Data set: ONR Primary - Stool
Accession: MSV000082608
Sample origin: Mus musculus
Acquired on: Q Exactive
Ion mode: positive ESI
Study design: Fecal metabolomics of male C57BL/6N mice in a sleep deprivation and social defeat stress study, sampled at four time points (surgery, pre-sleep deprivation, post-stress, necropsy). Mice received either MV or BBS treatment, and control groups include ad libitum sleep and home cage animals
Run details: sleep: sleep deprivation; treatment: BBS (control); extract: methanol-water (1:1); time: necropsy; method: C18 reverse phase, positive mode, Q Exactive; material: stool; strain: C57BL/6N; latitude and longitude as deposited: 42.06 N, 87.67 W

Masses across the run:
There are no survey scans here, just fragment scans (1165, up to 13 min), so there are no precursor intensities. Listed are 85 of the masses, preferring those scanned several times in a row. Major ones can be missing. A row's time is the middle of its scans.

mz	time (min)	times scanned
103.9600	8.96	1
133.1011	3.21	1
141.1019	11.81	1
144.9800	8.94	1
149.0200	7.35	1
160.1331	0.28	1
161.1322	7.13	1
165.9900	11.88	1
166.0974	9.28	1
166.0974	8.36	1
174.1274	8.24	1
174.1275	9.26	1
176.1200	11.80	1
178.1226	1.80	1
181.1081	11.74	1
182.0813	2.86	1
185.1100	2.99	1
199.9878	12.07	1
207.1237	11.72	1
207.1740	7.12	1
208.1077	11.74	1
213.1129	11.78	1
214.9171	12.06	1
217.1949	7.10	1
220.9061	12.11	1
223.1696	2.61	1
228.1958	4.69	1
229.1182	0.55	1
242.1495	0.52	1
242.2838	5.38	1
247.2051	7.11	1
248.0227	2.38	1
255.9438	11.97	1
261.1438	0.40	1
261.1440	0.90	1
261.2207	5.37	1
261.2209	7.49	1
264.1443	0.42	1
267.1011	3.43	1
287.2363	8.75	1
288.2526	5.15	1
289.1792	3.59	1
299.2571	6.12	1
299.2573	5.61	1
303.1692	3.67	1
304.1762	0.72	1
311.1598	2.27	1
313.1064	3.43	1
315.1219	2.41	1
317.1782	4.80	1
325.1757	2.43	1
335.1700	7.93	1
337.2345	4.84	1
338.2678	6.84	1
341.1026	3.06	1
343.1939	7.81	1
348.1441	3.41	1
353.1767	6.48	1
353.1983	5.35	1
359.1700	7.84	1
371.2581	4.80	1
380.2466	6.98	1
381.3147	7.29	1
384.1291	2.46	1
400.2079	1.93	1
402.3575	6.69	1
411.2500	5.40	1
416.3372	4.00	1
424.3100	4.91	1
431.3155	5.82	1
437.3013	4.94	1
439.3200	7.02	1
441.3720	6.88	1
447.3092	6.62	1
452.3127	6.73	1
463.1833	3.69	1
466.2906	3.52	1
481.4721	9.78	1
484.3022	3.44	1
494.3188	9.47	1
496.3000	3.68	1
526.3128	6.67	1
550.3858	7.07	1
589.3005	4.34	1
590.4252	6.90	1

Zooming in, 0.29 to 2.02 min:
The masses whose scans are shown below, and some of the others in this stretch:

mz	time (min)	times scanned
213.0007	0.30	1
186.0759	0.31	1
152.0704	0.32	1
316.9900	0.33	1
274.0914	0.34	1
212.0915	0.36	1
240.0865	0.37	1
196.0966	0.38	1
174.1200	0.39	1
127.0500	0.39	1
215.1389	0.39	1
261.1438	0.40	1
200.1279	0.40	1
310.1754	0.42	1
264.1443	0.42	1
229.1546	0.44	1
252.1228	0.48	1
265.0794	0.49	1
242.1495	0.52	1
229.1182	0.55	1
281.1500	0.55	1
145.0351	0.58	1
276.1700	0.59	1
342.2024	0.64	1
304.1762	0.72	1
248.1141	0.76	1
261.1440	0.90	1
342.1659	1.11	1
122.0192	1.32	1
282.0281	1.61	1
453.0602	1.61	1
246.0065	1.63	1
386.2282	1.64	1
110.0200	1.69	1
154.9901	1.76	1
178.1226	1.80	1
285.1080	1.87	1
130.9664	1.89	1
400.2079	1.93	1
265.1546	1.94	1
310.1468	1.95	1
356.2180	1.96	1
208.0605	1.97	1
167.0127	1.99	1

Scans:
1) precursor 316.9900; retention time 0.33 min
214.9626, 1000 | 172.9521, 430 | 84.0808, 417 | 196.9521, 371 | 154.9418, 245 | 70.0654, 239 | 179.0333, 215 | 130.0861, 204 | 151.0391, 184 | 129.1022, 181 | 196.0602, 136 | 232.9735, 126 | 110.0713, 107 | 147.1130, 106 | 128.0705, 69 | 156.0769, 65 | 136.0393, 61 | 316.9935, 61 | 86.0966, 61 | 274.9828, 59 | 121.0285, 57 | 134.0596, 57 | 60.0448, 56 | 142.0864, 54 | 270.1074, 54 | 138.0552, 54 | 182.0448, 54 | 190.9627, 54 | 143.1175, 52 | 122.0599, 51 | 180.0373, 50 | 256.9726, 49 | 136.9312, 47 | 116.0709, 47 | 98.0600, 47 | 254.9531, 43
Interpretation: By mass alone: 110.0713 C5H8N3+, 86.0966 C5H12N+, 84.0808 C5H10N+, 70.0654 C4H8N+, 60.0448 C2H6NO+. Commonly read as 84.0808 (lysine or pipecolate immonium), 70.0654 (proline immonium), though other structures fit.

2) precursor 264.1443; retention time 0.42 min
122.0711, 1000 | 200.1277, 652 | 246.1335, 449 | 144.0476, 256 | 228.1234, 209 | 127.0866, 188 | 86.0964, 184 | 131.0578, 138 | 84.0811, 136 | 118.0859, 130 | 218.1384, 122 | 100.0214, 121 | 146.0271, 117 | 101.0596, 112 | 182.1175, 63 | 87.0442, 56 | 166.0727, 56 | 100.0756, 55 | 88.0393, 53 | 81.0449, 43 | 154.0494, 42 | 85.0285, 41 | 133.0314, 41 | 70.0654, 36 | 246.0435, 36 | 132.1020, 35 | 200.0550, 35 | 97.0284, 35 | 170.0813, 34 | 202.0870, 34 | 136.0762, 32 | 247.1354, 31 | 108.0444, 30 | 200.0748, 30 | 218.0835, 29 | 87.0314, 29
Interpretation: Likely formula C11H21NO6 ([M+H]+, ion C11H22NO6+). (p = 0.91). Likely class: Carboxylic acids and derivatives.
Assigned peaks: 84.0811 = C5H10N+ (loss of C6H12O6); 85.0285 = C4H5O2+ (loss of C7H17NO4); 86.0964 = C5H12N+ (loss of C6H10O6); 87.0442 = C4H7O2+ (loss of C7H15NO4); 88.0393 = C3H6NO2+ (loss of C8H16O4); 100.0756 = C5H10NO+ (loss of C6H12O5); 101.0596 = C5H9O2+ (loss of C6H13NO4); 118.0859 = C5H12NO2+ (loss of C6H10O4); 182.1175 = C10H16NO2+; 200.1277 = C10H18NO3+ (loss of CH2O2 + H2O); 218.1384 = C10H20NO4+ (loss of CH2O2); 228.1234 = C11H18NO4+ (loss of 2 H2O); 246.1335 = C11H20NO5+ (loss of H2O)
Ranked candidates for C11H21NO6 [M+H]+: CC(C)CC(NCC(=O)C(O)C(O)CO)C(=O)O (0.13); not listed (0.87)

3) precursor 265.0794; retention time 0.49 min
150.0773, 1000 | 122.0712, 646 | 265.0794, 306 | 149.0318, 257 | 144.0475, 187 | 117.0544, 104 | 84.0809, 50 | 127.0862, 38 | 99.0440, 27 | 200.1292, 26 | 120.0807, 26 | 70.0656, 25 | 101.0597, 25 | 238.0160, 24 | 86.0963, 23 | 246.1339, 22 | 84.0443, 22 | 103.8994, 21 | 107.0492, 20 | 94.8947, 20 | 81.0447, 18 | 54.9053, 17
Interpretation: The ion is C10H14N2NaO5+.

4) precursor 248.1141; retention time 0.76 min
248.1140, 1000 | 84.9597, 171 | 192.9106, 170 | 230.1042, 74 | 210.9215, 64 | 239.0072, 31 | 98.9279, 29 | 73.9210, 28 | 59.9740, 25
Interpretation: Tentative composition C11H14N5O2+. This scan alone may not settle the call.

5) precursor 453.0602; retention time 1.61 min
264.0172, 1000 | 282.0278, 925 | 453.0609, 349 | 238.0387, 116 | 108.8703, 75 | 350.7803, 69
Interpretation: Tentative formulas, best first: C18H17N2O10S+ 0.19.

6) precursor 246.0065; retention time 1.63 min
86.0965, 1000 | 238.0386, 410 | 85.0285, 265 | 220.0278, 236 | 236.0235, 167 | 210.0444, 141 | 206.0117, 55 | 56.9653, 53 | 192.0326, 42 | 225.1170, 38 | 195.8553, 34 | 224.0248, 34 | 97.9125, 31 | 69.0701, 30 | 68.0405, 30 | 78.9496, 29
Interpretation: By mass alone: 85.0285 C4H5O2+.

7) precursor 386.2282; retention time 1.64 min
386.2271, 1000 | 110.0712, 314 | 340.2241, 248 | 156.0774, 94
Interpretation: Tentative composition C18H32N3O6+. (p = 0.62). Likely class: Carboxylic acids and derivatives.
Assigned peaks: 110.0712 = C5H8N3+; 156.0774 = C6H10N3O2+; 340.2241 = C17H30N3O4+ (loss of CH2O2); 386.2271 = precursor

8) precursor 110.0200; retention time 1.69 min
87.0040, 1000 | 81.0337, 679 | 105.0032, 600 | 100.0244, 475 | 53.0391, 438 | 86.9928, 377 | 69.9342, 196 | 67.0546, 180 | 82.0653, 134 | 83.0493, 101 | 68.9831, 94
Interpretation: Reads as inorganic or metal-containing ion. This scan alone may not settle the call. (p = 0.90)

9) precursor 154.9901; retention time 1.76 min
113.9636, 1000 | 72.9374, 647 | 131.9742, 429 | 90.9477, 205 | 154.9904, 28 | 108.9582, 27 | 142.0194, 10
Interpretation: Reads as inorganic or metal-containing ion. (p = 0.80)

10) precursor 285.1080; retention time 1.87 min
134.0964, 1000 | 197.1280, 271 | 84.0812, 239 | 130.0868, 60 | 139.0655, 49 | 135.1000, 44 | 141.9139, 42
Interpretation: Tentative formulas, best first: C12H17N2O6+ 0.78. Top candidate: [M+H]+ of C12H16N2O6. If C12H17N2O6+: assigned product ions: 197.1280 C10H17N2O2+, 134.0964 C9H12N+, 130.0868 C6H12NO2+, 84.0812 C5H10N+.

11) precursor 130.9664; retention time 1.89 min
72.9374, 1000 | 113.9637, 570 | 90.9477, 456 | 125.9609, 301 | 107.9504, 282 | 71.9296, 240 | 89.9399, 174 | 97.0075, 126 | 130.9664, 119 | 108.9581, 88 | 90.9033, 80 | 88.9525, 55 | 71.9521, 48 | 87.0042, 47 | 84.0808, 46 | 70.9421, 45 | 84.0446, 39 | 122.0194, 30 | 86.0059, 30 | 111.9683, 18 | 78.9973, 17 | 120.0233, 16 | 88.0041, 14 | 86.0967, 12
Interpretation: Reads as inorganic or metal-containing ion. (p = 0.80)

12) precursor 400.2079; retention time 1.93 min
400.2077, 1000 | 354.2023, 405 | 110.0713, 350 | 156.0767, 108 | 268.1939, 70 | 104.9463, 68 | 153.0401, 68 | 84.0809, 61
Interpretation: Likely formula C18H29N3O7 ([M+H]+, ion C18H30N3O7+). This scan alone may not settle the call. (p = 0.72).
Assigned peaks: 84.0809 = C5H10N+; 110.0713 = C5H8N3+; 153.0401 = C4H9O6+; 156.0767 = C6H10N3O2+; 354.2023 = C17H28N3O5+ (loss of CH2O2); 400.2077 = precursor
Ranked candidates for C18H29N3O7 [M+H]+: O=C(CCCCCCCC(=O)OCC(O)CO)NC(Cc1cnc[nH]1)C(=O)O (in silico) (0.09); CCC(CO)(CO)COC(=O)CCCCC(=O)NC(Cc1cnc[nH]1)C(=O)O (in silico) (0.03); not listed (0.88)

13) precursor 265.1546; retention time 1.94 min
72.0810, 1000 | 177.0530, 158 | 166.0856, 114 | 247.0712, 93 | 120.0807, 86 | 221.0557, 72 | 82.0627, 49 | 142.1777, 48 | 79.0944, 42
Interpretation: Tentatively Valylphenylalanine, CC(C)C(N)C(=O)NC(Cc1ccccc1)C(=O)O or a related isomer (C14H20N2O3, [M+H]+). (p = 0.51). Likely class: Carboxylic acids and derivatives.
Assigned peaks: 72.0810 = C4H10N+ (loss of C10H11NO3); 120.0807 = C8H10N+ (loss of C6H11NO3); 166.0856 = C9H12NO2+ (loss of C5H9NO)

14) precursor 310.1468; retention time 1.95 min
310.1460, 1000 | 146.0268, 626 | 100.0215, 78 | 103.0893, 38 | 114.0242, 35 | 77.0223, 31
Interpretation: Tentative composition C16H24NO3S+. This scan alone may not settle the call. (p = 0.76).
Assigned peaks: 77.0223 = C2H5O3+; 100.0215 = C4H6NS+; 146.0268 = C5H8NO2S+ (loss of C11H16O); 310.1460 = precursor

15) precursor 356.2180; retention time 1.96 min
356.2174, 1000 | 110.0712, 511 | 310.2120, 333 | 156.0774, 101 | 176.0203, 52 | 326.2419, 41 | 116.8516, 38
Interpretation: Tentative composition C17H30N3O5+. (p = 0.86). Likely class: Carboxylic acids and derivatives. This scan alone may not settle the call.
Assigned peaks: 110.0712 = C5H8N3+; 156.0774 = C6H10N3O2+; 310.2120 = C16H28N3O3+ (loss of CH2O2); 356.2174 = precursor

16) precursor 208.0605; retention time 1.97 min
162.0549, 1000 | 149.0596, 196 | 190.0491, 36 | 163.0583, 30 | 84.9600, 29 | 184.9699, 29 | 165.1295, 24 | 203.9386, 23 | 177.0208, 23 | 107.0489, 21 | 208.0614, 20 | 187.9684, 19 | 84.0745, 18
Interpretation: Likely formula C10H9NO4 ([M+H]+, ion C10H10NO4+). (p = 0.90).
Assigned peaks: 149.0596 = C9H9O2+ (loss of CHNO2); 162.0549 = C9H8NO2+ (loss of CH2O2); 208.0614 = precursor

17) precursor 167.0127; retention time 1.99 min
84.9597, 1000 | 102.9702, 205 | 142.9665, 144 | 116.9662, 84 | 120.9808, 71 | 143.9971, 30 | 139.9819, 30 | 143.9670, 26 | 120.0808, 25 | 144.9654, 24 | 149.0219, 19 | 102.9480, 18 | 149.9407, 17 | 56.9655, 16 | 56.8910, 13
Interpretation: Likely calcium adduct ion: CaC5H7N2O2+. (p = 0.86)

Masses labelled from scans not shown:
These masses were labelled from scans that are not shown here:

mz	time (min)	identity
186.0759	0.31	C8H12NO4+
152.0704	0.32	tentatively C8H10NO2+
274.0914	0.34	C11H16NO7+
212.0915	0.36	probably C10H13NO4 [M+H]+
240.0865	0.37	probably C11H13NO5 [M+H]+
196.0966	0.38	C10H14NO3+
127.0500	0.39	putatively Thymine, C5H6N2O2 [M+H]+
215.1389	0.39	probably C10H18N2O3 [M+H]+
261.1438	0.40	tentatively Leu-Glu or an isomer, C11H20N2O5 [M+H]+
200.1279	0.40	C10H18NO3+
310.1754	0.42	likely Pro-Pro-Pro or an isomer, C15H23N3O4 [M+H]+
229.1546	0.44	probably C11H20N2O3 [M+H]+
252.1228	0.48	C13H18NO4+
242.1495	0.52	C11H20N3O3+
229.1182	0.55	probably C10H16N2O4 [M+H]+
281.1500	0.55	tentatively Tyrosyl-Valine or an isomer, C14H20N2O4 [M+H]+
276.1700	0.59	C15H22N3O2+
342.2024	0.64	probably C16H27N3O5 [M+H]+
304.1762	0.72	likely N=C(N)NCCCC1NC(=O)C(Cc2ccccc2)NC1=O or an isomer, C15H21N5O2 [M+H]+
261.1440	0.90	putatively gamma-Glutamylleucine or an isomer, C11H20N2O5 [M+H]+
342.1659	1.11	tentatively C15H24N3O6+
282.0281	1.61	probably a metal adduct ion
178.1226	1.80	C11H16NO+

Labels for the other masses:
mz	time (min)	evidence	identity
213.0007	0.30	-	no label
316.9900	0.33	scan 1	no label
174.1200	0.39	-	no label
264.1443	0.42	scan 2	probably C11H21NO6 [M+H]+
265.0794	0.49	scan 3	probably C10H14N2NaO5+
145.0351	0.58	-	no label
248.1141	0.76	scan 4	tentatively C11H14N5O2+
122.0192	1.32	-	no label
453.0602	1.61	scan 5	no label
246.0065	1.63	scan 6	no label
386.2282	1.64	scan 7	tentatively C18H32N3O6+
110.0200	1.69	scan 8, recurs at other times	probably an inorganic or metal-containing ion (perhaps background, or a peak's tail)
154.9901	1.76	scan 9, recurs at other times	probably an inorganic or metal-containing ion (perhaps background, or a peak's tail)
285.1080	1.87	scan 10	no label
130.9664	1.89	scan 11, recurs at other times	probably an inorganic or metal-containing ion (perhaps background, or a peak's tail)
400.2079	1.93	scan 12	probably C18H29N3O7 [M+H]+
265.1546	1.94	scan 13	tentatively Valylphenylalanine or an isomer, C14H20N2O3 [M+H]+
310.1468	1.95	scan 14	tentatively C16H24NO3S+
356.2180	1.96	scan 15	tentatively C17H30N3O5+
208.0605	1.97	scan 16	probably C10H9NO4 [M+H]+
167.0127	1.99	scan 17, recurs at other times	probably a calcium adduct ion (perhaps background, or a peak's tail)